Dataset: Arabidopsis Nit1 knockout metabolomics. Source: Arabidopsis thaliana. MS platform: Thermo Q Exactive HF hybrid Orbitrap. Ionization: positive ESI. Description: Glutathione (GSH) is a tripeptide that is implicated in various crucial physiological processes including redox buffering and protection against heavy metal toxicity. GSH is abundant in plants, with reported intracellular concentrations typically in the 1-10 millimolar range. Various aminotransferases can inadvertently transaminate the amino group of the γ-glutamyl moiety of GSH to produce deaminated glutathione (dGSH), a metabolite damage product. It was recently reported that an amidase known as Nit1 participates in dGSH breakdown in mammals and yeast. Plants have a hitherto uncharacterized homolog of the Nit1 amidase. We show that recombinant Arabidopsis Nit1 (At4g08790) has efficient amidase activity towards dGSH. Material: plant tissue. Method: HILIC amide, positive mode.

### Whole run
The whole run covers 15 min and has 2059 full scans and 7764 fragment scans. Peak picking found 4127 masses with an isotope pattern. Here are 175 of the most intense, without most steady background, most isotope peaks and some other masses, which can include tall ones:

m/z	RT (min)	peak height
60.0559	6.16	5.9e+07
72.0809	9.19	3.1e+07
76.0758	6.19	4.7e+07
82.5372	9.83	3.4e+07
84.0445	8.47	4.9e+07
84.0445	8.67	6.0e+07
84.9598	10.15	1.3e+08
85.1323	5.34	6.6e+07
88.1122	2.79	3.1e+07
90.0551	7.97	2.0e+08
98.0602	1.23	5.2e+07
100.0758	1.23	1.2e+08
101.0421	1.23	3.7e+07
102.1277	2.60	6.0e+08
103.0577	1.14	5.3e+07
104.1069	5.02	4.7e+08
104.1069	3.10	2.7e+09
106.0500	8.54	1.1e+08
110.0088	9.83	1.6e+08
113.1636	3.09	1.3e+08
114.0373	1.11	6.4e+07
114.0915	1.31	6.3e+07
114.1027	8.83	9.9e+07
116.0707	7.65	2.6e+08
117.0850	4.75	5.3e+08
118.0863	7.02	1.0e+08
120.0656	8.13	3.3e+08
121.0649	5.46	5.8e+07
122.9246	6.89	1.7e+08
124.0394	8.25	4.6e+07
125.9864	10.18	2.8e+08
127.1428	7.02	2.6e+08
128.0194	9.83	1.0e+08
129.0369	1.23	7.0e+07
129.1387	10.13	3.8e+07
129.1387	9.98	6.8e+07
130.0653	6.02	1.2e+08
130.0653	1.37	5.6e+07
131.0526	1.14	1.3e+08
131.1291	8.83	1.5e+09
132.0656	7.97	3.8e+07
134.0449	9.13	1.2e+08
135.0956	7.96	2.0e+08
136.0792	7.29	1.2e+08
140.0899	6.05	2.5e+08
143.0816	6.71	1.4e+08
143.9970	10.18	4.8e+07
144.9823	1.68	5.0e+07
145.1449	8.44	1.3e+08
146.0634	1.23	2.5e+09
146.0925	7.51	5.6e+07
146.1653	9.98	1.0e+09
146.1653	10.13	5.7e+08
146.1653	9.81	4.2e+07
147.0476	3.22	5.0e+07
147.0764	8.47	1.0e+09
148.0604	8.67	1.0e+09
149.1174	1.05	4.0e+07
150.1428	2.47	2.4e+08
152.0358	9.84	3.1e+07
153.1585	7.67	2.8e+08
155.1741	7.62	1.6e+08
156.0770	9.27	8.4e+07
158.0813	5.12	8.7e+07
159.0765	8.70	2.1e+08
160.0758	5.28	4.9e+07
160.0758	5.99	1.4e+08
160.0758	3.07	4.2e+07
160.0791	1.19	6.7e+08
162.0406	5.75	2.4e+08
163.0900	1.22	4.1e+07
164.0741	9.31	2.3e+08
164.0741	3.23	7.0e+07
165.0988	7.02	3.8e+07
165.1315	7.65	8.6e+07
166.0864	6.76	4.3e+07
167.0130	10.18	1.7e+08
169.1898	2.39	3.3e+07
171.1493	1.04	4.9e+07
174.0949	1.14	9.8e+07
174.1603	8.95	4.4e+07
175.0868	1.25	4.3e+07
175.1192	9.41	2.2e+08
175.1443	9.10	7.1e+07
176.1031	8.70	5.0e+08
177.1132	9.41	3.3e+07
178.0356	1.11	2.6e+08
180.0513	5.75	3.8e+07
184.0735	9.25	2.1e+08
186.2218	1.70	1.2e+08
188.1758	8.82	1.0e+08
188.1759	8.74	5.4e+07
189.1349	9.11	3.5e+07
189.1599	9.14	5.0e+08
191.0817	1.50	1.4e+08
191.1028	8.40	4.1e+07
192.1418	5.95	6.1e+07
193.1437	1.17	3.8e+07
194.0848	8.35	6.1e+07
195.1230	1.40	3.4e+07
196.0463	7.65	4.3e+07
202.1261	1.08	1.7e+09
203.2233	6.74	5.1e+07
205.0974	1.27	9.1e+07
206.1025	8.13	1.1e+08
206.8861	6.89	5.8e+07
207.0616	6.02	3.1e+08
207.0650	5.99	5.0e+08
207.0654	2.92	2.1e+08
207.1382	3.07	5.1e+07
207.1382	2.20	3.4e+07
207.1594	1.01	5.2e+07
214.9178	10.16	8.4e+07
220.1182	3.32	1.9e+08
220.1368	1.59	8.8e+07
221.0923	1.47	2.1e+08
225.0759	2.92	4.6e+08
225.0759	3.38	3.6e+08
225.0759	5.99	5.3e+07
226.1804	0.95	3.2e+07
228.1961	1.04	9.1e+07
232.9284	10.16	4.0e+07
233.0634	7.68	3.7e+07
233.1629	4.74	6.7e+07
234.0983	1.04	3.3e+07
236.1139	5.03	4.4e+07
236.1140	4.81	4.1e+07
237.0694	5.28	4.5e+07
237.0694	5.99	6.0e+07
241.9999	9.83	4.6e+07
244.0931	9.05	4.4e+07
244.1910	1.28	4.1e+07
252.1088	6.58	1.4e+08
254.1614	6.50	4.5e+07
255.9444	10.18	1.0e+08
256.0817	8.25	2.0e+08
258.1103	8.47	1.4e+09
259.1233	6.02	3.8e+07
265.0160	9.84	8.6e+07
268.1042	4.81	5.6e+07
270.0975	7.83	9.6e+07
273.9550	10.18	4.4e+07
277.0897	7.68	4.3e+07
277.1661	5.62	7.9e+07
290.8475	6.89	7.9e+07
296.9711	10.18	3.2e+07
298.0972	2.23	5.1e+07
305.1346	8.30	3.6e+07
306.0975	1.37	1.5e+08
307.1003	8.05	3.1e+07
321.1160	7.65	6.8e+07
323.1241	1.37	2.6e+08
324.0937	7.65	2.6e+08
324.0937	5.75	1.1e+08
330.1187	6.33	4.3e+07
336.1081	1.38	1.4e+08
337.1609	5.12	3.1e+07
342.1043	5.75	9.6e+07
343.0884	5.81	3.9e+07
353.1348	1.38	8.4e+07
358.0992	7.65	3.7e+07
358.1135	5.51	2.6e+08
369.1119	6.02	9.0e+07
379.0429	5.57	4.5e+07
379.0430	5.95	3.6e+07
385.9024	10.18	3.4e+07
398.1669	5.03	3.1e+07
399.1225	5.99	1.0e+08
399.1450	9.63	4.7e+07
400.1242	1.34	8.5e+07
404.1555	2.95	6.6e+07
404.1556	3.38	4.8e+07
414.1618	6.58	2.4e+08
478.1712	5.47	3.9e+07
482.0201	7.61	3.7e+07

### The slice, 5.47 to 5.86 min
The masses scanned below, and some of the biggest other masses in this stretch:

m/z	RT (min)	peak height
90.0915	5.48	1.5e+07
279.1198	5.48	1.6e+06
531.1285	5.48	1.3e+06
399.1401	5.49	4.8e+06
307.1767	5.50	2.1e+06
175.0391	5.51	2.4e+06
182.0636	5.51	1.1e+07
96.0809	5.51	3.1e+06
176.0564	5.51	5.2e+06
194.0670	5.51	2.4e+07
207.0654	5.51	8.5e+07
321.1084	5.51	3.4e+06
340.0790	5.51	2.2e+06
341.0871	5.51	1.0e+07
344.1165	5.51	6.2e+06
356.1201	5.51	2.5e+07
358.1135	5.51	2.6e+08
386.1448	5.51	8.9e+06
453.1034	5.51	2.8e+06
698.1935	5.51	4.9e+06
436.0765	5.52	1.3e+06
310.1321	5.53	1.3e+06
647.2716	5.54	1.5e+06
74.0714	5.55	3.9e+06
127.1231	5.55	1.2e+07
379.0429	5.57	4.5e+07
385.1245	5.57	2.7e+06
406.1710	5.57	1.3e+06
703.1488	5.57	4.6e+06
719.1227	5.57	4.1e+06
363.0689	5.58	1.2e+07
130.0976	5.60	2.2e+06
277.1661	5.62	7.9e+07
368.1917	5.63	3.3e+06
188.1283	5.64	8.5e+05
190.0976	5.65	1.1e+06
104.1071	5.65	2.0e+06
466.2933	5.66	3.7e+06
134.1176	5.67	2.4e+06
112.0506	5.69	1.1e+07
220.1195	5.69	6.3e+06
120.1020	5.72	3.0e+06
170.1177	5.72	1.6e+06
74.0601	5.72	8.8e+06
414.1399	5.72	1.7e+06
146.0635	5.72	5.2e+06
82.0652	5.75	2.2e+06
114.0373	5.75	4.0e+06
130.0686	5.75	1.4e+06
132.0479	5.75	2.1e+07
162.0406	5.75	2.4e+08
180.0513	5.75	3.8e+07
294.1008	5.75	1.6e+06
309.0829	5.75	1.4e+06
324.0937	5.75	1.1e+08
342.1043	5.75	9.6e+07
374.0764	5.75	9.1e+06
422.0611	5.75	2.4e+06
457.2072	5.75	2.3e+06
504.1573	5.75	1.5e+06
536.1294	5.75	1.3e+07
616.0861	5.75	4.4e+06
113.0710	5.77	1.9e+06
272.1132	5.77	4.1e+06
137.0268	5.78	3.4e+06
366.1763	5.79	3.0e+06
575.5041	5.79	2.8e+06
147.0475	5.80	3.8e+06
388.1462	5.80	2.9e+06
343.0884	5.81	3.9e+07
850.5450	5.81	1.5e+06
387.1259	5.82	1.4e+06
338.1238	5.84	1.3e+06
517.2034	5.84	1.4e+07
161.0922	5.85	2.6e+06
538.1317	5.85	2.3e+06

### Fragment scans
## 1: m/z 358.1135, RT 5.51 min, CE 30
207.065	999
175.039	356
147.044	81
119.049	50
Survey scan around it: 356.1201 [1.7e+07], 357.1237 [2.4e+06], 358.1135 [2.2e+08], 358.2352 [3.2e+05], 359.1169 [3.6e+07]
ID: Ion formula C15H20NO9+; adduct and structure open. Estimated probability 0.99. Class: Cinnamic acids and derivatives.
Fragment ions: 119.049: C8H7O+ | 147.044: C9H7O2+ | 175.039: C10H7O3+ | 207.065: C11H11O4+

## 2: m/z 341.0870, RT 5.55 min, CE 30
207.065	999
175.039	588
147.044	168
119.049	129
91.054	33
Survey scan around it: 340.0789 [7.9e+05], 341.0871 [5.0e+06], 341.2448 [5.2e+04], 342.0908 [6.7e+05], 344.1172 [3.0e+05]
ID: Appears at about the same time as scan 1, and the two masses fit one molecule, C15H16O9, as [M+NH4]+ there and [M+H]+ here. Neutral formula C15H16O9 ([M+H]+); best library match Sinapoyl malate, SMILES COc1cc(C=CC(=O)OC(CC(=O)O)C(=O)O)cc(OC)c1O. (Cinnamic acids and derivatives).
Fragment ions: 91.054: C7H7+ benzyl/tropylium | 119.049: C8H7O+ | 147.044: C9H7O2+ coumaroyl acylium | 175.039: C10H7O3+ | 207.065: C11H11O4+ (piece *C(=O)C=Cc1cc(OC)c(O)c(OC)c1)

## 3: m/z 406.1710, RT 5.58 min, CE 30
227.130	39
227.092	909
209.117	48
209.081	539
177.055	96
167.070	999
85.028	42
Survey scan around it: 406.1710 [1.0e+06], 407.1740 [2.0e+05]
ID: Ion formula C17H28NO10+; adduct and structure open. Estimated probability 1.00. Class: Organooxygen compounds.
Fragment ions: 85.028: C4H5O2+ | 167.070: C9H11O3+ | 177.055: C10H9O3+ | 209.081: C11H13O4+ | 209.117: C12H17O3+ | 227.092: C11H15O5+

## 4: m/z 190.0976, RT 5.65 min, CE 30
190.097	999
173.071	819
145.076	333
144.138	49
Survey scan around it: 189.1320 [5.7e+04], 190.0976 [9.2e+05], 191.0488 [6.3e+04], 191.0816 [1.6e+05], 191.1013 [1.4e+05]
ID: Ion C10H12N3O+, likely [M+H]+ of C10H11N3O; structure open. Estimated probability 0.95.
Fragment ions: 145.076: C9H9N2+ (loss of CH3NO) | 173.071: C10H9N2O+ (loss of NH3) | 190.097: C10H12N3O+ precursor

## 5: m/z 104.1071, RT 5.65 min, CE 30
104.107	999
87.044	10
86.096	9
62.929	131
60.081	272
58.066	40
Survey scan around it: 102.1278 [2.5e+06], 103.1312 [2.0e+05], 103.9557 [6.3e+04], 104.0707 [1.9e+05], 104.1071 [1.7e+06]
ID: Likely Choline, C[N+](C)(C)CCO (C5H14NO, [M]+). Estimated probability 0.89. Class: Organonitrogen compounds.
Fragment ions: 58.066: C3H8N+ dimethyliminium | 60.081: C3H10N+ protonated trimethylamine | 104.107: C5H14NO+ precursor
Possible structures for C5H14NO [M]+ (probability): Choline, C[N+](C)(C)CCO 89% | something else 11%

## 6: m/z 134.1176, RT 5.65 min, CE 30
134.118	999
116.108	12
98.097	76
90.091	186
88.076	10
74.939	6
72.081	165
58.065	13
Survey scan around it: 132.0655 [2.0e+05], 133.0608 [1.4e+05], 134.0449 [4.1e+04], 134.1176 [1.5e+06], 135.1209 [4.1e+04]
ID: Ion formula C6H16NO2+; adduct and structure open. Estimated probability 1.00. Class: Organonitrogen compounds.
Fragment ions: 58.065: C3H8N+ (loss of C3H8O2) | 72.081: C4H10N+ (loss of C2H6O2) | 88.076: C4H10NO+ (loss of C2H6O) | 90.091: C4H12NO+ (loss of C2H4O) | 98.097: C6H12N+ (loss of 2 H2O) | 116.108: C6H14NO+ (loss of H2O) | 134.118: C6H16NO2+ precursor

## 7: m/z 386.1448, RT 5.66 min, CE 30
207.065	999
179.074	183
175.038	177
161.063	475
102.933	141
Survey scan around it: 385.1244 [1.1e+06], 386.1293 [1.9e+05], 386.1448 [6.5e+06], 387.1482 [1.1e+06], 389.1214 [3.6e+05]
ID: Ion formula C17H24NO9+; adduct and structure open. This scan alone may not settle the call. Estimated probability 0.96.
Fragment ions: 175.038: C10H7O3+ | 179.074: C13H9N+• | 207.065: C11H11O4+

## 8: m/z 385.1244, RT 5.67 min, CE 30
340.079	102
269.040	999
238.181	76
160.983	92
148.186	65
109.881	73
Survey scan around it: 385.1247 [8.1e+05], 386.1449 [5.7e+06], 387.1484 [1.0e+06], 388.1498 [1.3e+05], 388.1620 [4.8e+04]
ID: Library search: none. Tentative formulas, best first: C16H21N2O9+ 0.44.

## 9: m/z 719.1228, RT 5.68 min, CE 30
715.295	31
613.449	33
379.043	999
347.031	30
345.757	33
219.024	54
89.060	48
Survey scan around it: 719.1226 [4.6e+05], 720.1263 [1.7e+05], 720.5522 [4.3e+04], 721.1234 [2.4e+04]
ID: Ion C30H32KO18+, likely [M+K]+ of C30H32O18; structure open. Another ion of the same compound would help confirm this. Estimated probability 0.81.
Fragment ions: 89.060: C4H9O2+ | 379.043: C15H16KO9+

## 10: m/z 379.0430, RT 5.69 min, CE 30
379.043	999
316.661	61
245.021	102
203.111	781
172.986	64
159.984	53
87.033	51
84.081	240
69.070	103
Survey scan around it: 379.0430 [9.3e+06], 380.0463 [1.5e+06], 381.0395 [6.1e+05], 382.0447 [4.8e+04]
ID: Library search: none. No confident formula. Fragments with one fitting formula: 84.081 C5H10N+, 69.070 C5H9+.

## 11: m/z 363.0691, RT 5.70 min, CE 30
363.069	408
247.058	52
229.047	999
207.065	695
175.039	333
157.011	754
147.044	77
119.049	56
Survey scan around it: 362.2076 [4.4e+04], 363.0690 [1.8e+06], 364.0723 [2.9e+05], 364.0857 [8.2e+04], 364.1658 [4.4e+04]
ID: Likely Sinapoyl malate, COc1cc(C=CC(=O)OC(CC(=O)O)C(=O)O)cc(OC)c1O (C15H16O9, [M+Na]+). Estimated probability 0.83. Class: Cinnamic acids and derivatives.
Fragment ions: 119.049: C8H7O+ | 147.044: C9H7O2+ coumaroyl acylium | 157.011: C4H6NaO5+ | 175.039: C10H7O3+ | 207.065: C11H11O4+ (piece *C(=O)C=Cc1cc(OC)c(O)c(OC)c1) | 229.047: C11H10NaO4+ | 247.058: C11H12NaO5+ | 363.069: C15H16NaO9+ precursor
Possible structures for C15H16O9 [M+Na]+ (probability): Sinapoyl malate, COc1cc(C=CC(=O)OC(CC(=O)O)C(=O)O)cc(OC)c1O 83% | something else 17%

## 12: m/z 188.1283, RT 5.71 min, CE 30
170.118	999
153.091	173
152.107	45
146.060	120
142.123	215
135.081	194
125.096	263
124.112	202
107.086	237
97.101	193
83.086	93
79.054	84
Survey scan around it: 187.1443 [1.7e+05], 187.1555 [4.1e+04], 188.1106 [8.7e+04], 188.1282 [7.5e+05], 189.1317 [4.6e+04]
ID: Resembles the [M+H]+ spectrum of Azelaic acid (O=C(O)CCCCCCCC(=O)O, m/z 189.1121); the precursor differs by +HN -O. Formula C9H17NO3, [M+H]+. The scaffold is a hypothesis.
Fragment ions: 79.054: C6H7+ | 83.086: C6H11+ | 97.101: C7H13+ (loss of C2H5NO3) | 107.086: C8H11+ | 124.112: C8H14N+ (loss of CH2O2 + H2O) | 125.096: C8H13O+ (loss of CH5NO2) | 135.081: C9H11O+ (loss of 2 H2O + NH3) | 142.123: C8H16NO+ (loss of CH2O2) | 152.107: C9H14NO+ (loss of 2 H2O) | 153.091: C9H13O2+ (loss of H2O + NH3) | 170.118: C9H16NO2+ (loss of H2O)

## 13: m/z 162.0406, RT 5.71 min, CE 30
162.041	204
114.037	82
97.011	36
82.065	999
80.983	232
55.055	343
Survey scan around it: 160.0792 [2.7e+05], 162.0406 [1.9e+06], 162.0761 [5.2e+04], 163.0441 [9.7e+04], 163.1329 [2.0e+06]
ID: Ion formula C6H12NS2+; adduct and structure open. Estimated probability 0.99.
Fragment ions: 55.055: C4H7+ | 80.983: CH5S2+ (loss of C5H7N) | 82.065: C5H8N+ (loss of CH4S2) | 114.037: C5H8NS+ (loss of CH4S) | 162.041: C6H12NS2+ precursor

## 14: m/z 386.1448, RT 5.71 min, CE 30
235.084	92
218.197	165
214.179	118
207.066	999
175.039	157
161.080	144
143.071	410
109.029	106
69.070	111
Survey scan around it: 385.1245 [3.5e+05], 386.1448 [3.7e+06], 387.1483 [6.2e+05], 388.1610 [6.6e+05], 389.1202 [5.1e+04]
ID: Ion formula C17H24NO9+; adduct and structure open. Estimated probability 0.95.
Fragment ions: 69.070: C5H9+ | 109.029: C6H5O2+ | 143.071: C7H11O3+ | 161.080: C7H13O4+ | 175.039: C10H7O3+ | 207.066: C11H11O4+

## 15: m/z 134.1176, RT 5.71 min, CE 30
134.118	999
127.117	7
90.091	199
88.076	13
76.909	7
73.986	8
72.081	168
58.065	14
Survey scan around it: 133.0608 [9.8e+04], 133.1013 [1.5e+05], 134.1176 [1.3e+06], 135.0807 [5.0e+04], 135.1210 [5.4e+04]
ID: Ion formula C6H16NO2+; adduct and structure open. Estimated probability 1.00. Class: Organonitrogen compounds.
Fragment ions: 58.065: C3H8N+ (loss of C3H8O2) | 72.081: C4H10N+ (loss of C2H6O2) | 88.076: C4H10NO+ (loss of C2H6O) | 90.091: C4H12NO+ (loss of C2H4O) | 134.118: C6H16NO2+ precursor

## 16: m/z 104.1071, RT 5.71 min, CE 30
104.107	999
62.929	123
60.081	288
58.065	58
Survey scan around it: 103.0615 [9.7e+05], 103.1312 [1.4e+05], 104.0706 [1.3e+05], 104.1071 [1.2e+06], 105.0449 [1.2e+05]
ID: Best structure, with high confidence: Choline, C[N+](C)(C)CCO (C5H14NO, [M]+). Estimated probability 0.90. Class: Organonitrogen compounds.
Fragment ions: 58.065: C3H8N+ dimethyliminium | 60.081: C3H10N+ protonated trimethylamine | 104.107: C5H14NO+ precursor
Possible structures for C5H14NO [M]+ (probability): Choline, C[N+](C)(C)CCO 90% | something else 10%

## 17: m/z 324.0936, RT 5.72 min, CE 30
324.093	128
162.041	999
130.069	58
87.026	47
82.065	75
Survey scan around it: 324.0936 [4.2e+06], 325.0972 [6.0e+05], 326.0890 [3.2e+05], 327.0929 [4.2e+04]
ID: Best ion formula, uncertain: C12H22NO5S2+. Estimated probability 0.84.
Fragment ions: 82.065: C5H8N+ | 87.026: C4H7S+ | 130.069: C6H12NS+ | 162.041: C6H12NS2+ | 324.093: C12H22NO5S2+ precursor

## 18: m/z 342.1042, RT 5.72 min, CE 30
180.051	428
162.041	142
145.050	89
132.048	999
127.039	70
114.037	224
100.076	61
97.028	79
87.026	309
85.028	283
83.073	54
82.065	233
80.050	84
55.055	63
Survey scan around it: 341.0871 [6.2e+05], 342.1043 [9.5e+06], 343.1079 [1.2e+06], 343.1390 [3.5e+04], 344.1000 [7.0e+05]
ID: Tentatively 4-(methylthio)butyldesulfoglucosinolate, CSCCCCC(=NO)SC1OC(CO)C(O)C(O)C1O (C12H23NO6S2, [M+H]+). Estimated probability 0.67. Class: Organooxygen compounds.
Fragment ions: 55.055: C4H7+ | 80.050: C5H6N+ | 82.065: C5H8N+ | 85.028: C4H5O2+ | 87.026: C4H7S+ | 97.028: C5H5O2+ | 100.076: C5H10NO+ | 114.037: C5H8NS+ | 127.039: C6H7O3+ | 132.048: C5H10NOS+ | 145.050: C6H9O4+ | 162.041: C6H12NS2+ | 180.051: C6H14NOS2+
Possible structures for C12H23NO6S2 [M+H]+ (probability): 4-(methylthio)butyldesulfoglucosinolate, CSCCCCC(=NO)SC1OC(CO)C(O)C(O)C1O 67% | something else 33%

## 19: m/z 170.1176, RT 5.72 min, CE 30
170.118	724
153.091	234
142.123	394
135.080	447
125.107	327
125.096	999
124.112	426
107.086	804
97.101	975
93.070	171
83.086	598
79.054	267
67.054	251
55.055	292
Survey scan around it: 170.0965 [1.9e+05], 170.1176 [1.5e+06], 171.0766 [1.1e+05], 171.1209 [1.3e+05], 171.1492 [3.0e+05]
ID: Ion formula C9H16NO2+; adduct and structure open. Estimated probability 1.00.
Fragment ions: 55.055: C4H7+ | 67.054: C5H7+ | 79.054: C6H7+ (loss of C3H9NO2) | 83.086: C6H11+ (loss of C3H5NO2) | 93.070: C7H9+ (loss of C2H7NO2) | 97.101: C7H13+ (loss of C2H3NO2) | 107.086: C8H11+ (loss of CH5NO2) | 124.112: C8H14N+ (loss of CH2O2) | 125.096: C8H13O+ (loss of CH3NO) | 135.080: C9H11O+ (loss of H2O + NH3) | 142.123: C8H16NO+ (loss of CO) | 153.091: C9H13O2+ (loss of NH3) | 170.118: C9H16NO2+ precursor

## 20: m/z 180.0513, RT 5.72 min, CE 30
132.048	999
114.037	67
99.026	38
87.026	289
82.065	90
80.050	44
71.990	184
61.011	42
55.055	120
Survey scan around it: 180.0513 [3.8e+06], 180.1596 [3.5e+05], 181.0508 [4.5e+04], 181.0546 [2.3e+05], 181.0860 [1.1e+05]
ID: Appears at about the same time as scan 18, which has this ion among its fragments, so it may be a piece broken off in the ion source. Going by this scan only: Ion formula C6H14NOS2+; adduct and structure open. Estimated probability 1.00.
Fragment ions: 55.055: C4H7+ | 61.011: C2H5S+ | 71.990: C2H2NS+ | 80.050: C5H6N+ | 82.065: C5H8N+ | 87.026: C4H7S+ (loss of C2H7NOS) | 114.037: C5H8NS+ | 132.048: C5H10NOS+ (loss of CH4S)

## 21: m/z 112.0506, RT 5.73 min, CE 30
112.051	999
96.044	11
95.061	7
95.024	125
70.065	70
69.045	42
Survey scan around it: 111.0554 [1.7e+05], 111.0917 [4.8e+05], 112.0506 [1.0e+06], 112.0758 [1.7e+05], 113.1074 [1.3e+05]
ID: Likely Cytosine, N=c1ccnc(O)[nH]1 (C4H5N3O, [M+H]+). Estimated probability 0.81. Class: Diazines.
Fragment ions: 69.045: C3H5N2+ (loss of HNCO) | 95.024: C4H3N2O+ (loss of NH3) | 112.051: C4H6N3O+ precursor
Possible structures for C4H5N3O [M+H]+ (probability): Cytosine, N=c1ccnc(O)[nH]1 81% | something else 19%

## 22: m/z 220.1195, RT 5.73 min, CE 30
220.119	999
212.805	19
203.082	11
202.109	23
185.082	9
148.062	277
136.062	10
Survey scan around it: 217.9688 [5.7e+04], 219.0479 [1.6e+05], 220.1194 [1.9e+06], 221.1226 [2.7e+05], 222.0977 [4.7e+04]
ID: Ion formula C10H14N5O+; adduct and structure open. Estimated probability 1.00. Class: Imidazopyrimidines.
Fragment ions: 148.062: C6H6N5+ (loss of C4H8O) | 202.109: C10H12N5+ (loss of H2O) | 220.119: C10H14N5O+ precursor

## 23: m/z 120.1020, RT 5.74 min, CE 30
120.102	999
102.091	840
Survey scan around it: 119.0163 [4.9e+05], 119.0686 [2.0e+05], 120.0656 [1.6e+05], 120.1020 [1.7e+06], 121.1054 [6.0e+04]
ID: Ion formula C5H14NO2+; adduct and structure open. Estimated probability 1.00. Class: Organonitrogen compounds.
Fragment ions: 102.091: C5H12NO+ (loss of H2O) | 120.102: C5H14NO2+ precursor
Possible structures for C5H13NO2 [M+H]+ (probability): 1-hydroxy-2-(trimethylazaniumyl)ethanolate, C[N+](C)(C)CC([O-])O 47% | something else 53%

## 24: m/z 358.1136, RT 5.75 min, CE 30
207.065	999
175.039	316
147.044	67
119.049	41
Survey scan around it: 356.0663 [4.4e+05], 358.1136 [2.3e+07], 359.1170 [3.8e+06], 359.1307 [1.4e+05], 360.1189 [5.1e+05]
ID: Appears at about the same time as scan 2, and the two masses fit one molecule, C15H16O9, as [M+H]+ there and [M+NH4]+ here. Tentatively Sinapoyl malate, COc1cc(C=CC(=O)OC(CC(=O)O)C(=O)O)cc(OC)c1O (C15H16O9, [M+NH4]+). Estimated probability 0.55. Class: Cinnamic acids and derivatives.
Fragment ions: 119.049: C8H7O+ | 147.044: C9H7O2+ | 175.039: C10H7O3+ | 207.065: C11H11O4+
Possible structures for C15H16O9 [M+NH4]+ (probability): Sinapoyl malate, COc1cc(C=CC(=O)OC(CC(=O)O)C(=O)O)cc(OC)c1O 55% | something else 45%

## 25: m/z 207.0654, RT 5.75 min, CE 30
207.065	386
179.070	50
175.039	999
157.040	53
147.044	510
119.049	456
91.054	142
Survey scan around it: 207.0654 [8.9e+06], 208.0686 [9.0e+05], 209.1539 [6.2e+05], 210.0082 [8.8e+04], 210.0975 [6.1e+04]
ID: This mass peaks at the same time as that of scan 1, whose fragments include this mass, so it may be a piece formed before the scan. From this scan alone: Ion formula C11H11O4+; adduct and structure open. Estimated probability 1.00. Class: Cinnamic acids and derivatives.
Fragment ions: 91.054: C7H7+ | 119.049: C8H7O+ (loss of C3H4O3) | 147.044: C9H7O2+ (loss of C2H4O2) | 175.039: C10H7O3+ (loss of CH4O) | 179.070: C10H11O3+ (loss of CO) | 207.065: C11H11O4+ precursor

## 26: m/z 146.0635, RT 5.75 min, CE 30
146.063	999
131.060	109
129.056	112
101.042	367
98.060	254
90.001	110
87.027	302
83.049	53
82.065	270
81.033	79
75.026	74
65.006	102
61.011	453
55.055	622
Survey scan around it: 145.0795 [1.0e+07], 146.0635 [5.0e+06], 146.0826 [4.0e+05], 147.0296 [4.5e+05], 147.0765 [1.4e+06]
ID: Ion formula C6H12NOS+; adduct and structure open. Estimated probability 0.98.
Fragment ions: 55.055: C4H7+ (loss of C2H5NOS) | 61.011: C2H5S+ (loss of C4H7NO) | 65.006: CH5OS+ (loss of C5H7N) | 75.026: C3H7S+ (loss of C3H5NO) | 81.033: C5H5O+ | 82.065: C5H8N+ (loss of CH4OS) | 83.049: C5H7O+ (loss of CH5NS) | 87.027: C4H7S+ (loss of C2H5NO) | 90.001: C2H4NOS+ (loss of C4H8) | 98.060: C5H8NO+ (loss of CH4S) | 101.042: C5H9S+ (loss of CH3NO) | 146.063: C6H12NOS+ precursor

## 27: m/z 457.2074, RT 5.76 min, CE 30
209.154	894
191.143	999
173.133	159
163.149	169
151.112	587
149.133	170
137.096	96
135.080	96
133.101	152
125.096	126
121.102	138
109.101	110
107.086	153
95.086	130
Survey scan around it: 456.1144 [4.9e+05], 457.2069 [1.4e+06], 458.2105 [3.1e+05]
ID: Ion formula C22H33O10+; adduct and structure open. Estimated probability 0.95.
Fragment ions: 95.086: C7H11+ | 107.086: C8H11+ | 109.101: C8H13+ | 121.102: C9H13+ | 125.096: C8H13O+ | 133.101: C10H13+ | 135.080: C9H11O+ | 137.096: C9H13O+ | 149.133: C11H17+ | 151.112: C10H15O+ | 163.149: C12H19+ | 173.133: C13H17+ | 191.143: C13H19O+ | 209.154: C13H21O2+

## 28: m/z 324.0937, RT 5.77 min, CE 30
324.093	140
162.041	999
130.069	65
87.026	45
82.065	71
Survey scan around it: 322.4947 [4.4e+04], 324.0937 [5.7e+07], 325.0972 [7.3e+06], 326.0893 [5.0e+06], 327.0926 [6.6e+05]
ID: Best ion formula, uncertain: C12H22NO5S2+. Estimated probability 0.84.
Fragment ions: 82.065: C5H8N+ | 87.026: C4H7S+ | 130.069: C6H12NS+ | 162.041: C6H12NS2+ | 324.093: C12H22NO5S2+ precursor

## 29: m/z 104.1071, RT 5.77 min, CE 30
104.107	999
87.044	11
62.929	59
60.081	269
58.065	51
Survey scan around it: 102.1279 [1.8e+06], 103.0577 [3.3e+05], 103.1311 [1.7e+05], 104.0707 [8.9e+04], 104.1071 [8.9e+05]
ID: Best structure, with high confidence: Choline, C[N+](C)(C)CCO (C5H14NO, [M]+). Estimated probability 0.91. Class: Organonitrogen compounds.
Fragment ions: 58.065: C3H8N+ dimethyliminium | 60.081: C3H10N+ protonated trimethylamine | 104.107: C5H14NO+ precursor
Possible structures for C5H14NO [M]+ (probability): Choline, C[N+](C)(C)CCO 91% | something else 9%

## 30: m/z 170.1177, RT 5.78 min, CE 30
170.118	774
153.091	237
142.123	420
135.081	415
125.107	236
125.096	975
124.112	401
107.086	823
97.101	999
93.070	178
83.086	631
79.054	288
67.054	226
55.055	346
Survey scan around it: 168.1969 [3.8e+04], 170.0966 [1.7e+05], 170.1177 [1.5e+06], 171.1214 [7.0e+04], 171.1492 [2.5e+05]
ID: Ion formula C9H16NO2+; adduct and structure open. Estimated probability 1.00.
Fragment ions: 55.055: C4H7+ | 67.054: C5H7+ | 79.054: C6H7+ (loss of C3H9NO2) | 83.086: C6H11+ (loss of C3H5NO2) | 93.070: C7H9+ (loss of C2H7NO2) | 97.101: C7H13+ (loss of C2H3NO2) | 107.086: C8H11+ (loss of CH5NO2) | 124.112: C8H14N+ (loss of CH2O2) | 125.096: C8H13O+ (loss of CH3NO) | 135.081: C9H11O+ (loss of H2O + NH3) | 142.123: C8H16NO+ (loss of CO) | 153.091: C9H13O2+ (loss of NH3) | 170.118: C9H16NO2+ precursor
Possible structures for C9H17NO3 [M+H-H2O]+ (probability): 9-amino-9-oxononanoic acid, NC(=O)CCCCCCCC(=O)O 10% | something else 90%

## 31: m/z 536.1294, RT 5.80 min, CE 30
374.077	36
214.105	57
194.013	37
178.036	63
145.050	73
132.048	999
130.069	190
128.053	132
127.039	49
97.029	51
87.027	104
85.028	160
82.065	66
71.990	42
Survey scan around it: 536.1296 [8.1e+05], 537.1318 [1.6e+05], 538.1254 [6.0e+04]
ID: Ion C18H34NO11S3+, likely [M+H]+ of C18H33NO11S3; structure open. Estimated probability 0.73. Class: Organooxygen compounds.
Fragment ions: 71.990: C2H2NS+ | 82.065: C5H8N+ | 85.028: C4H5O2+ | 87.027: C4H7S+ | 97.029: C5H5O2+ | 127.039: C6H7O3+ | 128.053: C6H10NS+ | 130.069: C6H12NS+ | 132.048: C5H10NOS+ | 145.050: C6H9O4+

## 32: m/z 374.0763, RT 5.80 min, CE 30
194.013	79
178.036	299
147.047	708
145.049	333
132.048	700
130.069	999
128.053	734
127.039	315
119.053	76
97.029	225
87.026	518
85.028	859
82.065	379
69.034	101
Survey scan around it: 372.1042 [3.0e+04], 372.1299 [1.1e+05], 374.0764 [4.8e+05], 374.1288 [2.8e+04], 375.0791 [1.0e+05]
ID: Ion C12H24NO6S3+, likely [M+H]+ of C12H23NO6S3; structure open. Estimated probability 0.91. Class: Organooxygen compounds.
Fragment ions: 69.034: C4H5O+ | 82.065: C5H8N+ | 85.028: C4H5O2+ | 87.026: C4H7S+ | 97.029: C5H5O2+ | 119.053: C5H11OS+ | 127.039: C6H7O3+ | 128.053: C6H10NS+ | 130.069: C6H12NS+ | 132.048: C5H10NOS+ | 145.049: C6H9O4+ | 147.047: C6H11O2S+ | 178.036: C6H12NOS2+
Possible structures for C12H23NO6S3 [M+H]+ (probability): CSCCCCC(=NSO)SC1OC(CO)C(O)C(O)C1O (in silico) 11% | something else 89%

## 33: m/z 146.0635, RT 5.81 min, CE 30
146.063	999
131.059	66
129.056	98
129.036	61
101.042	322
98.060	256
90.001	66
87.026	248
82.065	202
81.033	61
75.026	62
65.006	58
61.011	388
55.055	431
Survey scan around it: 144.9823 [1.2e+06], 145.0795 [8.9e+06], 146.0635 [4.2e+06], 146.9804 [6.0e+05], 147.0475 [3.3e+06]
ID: Ion formula C6H12NOS+; adduct and structure open. Estimated probability 0.98.
Fragment ions: 55.055: C4H7+ (loss of C2H5NOS) | 61.011: C2H5S+ (loss of C4H7NO) | 65.006: CH5OS+ (loss of C5H7N) | 75.026: C3H7S+ (loss of C3H5NO) | 81.033: C5H5O+ | 82.065: C5H8N+ (loss of CH4OS) | 87.026: C4H7S+ (loss of C2H5NO) | 90.001: C2H4NOS+ (loss of C4H8) | 98.060: C5H8NO+ (loss of CH4S) | 101.042: C5H9S+ (loss of CH3NO) | 129.036: C6H9OS+ (loss of NH3) | 146.063: C6H12NOS+ precursor

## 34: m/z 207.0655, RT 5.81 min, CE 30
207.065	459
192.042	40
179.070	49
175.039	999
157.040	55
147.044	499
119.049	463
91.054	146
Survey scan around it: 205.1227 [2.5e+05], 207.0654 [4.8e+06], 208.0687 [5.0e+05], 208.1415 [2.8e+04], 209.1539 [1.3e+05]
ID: This mass peaks at the same time as that of scan 1, which has this ion among its fragments, so it may be a piece broken off in the ion source. Going by this scan only: Ion formula C11H11O4+; adduct and structure open. Estimated probability 1.00. Class: Cinnamic acids and derivatives. Possibly formed in the source.
Fragment ions: 91.054: C7H7+ | 119.049: C8H7O+ (loss of C3H4O3) | 147.044: C9H7O2+ (loss of C2H4O2) | 175.039: C10H7O3+ (loss of CH4O) | 179.070: C10H11O3+ (loss of CO) | 207.065: C11H11O4+ precursor

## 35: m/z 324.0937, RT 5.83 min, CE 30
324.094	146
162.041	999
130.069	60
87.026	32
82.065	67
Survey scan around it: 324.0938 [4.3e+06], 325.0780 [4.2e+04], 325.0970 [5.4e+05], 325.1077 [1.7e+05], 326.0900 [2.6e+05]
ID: Best ion formula, uncertain: C12H22NO5S2+. Estimated probability 0.84.
Fragment ions: 82.065: C5H8N+ | 130.069: C6H12NS+ | 162.041: C6H12NS2+ | 324.094: C12H22NO5S2+ precursor

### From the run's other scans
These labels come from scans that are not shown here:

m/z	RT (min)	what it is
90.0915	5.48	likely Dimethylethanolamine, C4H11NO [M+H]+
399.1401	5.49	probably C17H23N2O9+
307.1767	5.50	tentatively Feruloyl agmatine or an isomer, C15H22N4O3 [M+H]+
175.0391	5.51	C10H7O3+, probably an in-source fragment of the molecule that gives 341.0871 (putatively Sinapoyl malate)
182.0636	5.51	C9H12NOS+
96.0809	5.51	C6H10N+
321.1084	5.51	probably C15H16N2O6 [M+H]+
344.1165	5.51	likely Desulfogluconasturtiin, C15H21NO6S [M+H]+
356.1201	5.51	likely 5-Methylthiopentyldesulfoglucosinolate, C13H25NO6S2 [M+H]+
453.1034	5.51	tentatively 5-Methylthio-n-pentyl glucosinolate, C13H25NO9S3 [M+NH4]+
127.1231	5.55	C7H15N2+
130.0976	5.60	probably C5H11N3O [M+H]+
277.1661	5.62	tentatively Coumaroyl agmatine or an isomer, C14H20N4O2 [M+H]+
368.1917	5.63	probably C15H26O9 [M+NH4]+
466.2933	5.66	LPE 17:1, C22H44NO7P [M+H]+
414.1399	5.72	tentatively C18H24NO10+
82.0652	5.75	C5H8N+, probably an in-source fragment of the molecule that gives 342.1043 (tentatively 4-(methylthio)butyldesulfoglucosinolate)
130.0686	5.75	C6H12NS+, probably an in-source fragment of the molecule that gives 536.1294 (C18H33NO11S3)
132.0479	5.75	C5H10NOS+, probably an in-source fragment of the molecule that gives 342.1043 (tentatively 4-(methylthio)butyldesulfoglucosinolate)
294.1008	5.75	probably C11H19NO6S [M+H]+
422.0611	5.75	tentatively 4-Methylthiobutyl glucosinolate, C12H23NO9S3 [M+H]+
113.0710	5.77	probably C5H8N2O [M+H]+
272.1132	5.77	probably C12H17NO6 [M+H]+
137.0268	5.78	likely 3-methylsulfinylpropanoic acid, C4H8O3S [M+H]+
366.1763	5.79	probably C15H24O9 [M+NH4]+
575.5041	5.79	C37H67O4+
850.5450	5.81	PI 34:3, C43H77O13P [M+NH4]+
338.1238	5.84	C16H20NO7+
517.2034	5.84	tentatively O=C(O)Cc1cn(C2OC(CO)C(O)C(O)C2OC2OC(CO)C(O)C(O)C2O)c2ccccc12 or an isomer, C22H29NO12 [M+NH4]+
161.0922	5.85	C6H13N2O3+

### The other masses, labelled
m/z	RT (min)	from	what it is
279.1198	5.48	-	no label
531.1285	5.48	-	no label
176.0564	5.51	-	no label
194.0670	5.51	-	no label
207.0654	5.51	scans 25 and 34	C11H11O4+
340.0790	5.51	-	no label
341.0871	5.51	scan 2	putatively Sinapoyl malate, C15H16O9 [M+H]+
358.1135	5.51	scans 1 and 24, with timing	probably [M+NH4]+ of the molecule that gives 341.0871 (putatively Sinapoyl malate)
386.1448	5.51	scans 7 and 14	probably C17H24NO9+
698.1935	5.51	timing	probably [2M+NH4]+ of the molecule that gives 341.0871 (putatively Sinapoyl malate)
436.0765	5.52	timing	probably [M+H]+ of the molecule that gives 453.1034 (tentatively 5-Methylthio-n-pentyl glucosinolate)
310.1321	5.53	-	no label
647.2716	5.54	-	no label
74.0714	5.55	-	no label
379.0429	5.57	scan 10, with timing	probably [M+K]+ of the molecule that gives 363.0689 (likely Sinapoyl malate)
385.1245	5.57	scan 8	no label
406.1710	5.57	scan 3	C17H28NO10+
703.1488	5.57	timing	probably [2M+Na]+ of the molecule that gives 363.0689 (likely Sinapoyl malate)
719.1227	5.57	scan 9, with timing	probably [2M+K]+ of the molecule that gives 363.0689 (likely Sinapoyl malate)
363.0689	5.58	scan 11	likely Sinapoyl malate, C15H16O9 [M+Na]+
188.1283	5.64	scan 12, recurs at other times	probably C9H17NO3 [M+H]+ (perhaps background, or a peak's tail)
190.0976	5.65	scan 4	probably C10H11N3O [M+H]+
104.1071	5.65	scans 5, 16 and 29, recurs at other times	likely Choline, C5H14NO [M]+ (perhaps background, or a peak's tail)
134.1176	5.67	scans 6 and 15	C6H16NO2+
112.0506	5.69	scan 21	likely Cytosine, C4H5N3O [M+H]+
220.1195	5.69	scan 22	C10H14N5O+
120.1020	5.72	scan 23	C5H14NO2+
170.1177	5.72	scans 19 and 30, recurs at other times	C9H16NO2+ (perhaps background, or a peak's tail)
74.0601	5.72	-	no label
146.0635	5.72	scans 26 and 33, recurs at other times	C6H12NOS+ (perhaps background, or a peak's tail)
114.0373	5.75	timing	probably an in-source fragment of the molecule that gives 342.1043 (tentatively 4-(methylthio)butyldesulfoglucosinolate)
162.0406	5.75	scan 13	C6H12NS2+
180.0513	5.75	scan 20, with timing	C6H14NOS2+, probably an in-source fragment of the molecule that gives 342.1043 (tentatively 4-(methylthio)butyldesulfoglucosinolate)
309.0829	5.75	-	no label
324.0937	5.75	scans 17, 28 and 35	tentatively C12H22NO5S2+
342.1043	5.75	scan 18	tentatively 4-(methylthio)butyldesulfoglucosinolate, C12H23NO6S2 [M+H]+
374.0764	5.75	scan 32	probably C12H23NO6S3 [M+H]+
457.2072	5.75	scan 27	C22H33O10+
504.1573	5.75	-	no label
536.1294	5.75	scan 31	probably C18H33NO11S3 [M+H]+
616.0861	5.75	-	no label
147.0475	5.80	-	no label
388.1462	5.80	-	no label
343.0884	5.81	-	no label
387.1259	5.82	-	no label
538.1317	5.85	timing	probably [M+K]+ of the molecule that gives 517.2034 (C22H29NO12)

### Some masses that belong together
- At 5.51 min, 4 masses probably come from one molecule, putatively Sinapoyl malate (C15H16O9): 341.0871 [M+H]+, 358.1135 [M+NH4]+, 698.1935 [2M+NH4]+ and 175.0391 fragment.
- At 5.51 min, 2 masses probably come from one molecule, tentatively 5-Methylthio-n-pentyl glucosinolate (C13H25NO9S3): 453.1034 [M+NH4]+ and 436.0765 [M+H]+.
- At 5.58 min, 4 masses probably come from one molecule, likely Sinapoyl malate (C15H16O9): 363.0689 [M+Na]+, 379.0429 [M+K]+, 703.1488 [2M+Na]+ and 719.1227 [2M+K]+.
- At 5.75 min, 5 masses probably come from one molecule, tentatively 4-(methylthio)butyldesulfoglucosinolate (C12H23NO6S2): 342.1043 [M+H]+, 82.0652 fragment, 114.0373 fragment, 132.0479 fragment and 180.0513 fragment.
- At 5.75 min, 2 masses probably come from one molecule, C18H33NO11S3: 536.1294 [M+H]+ and 130.0686 fragment.
- At 5.84 min, 2 masses probably come from one molecule, tentatively O=C(O)Cc1cn(C2OC(CO)C(O)C(O)C2OC2OC(CO)C(O)C(O)C2O)c2ccccc12 or an isomer (C22H29NO12): 517.2034 [M+NH4]+ and 538.1317 [M+K]+.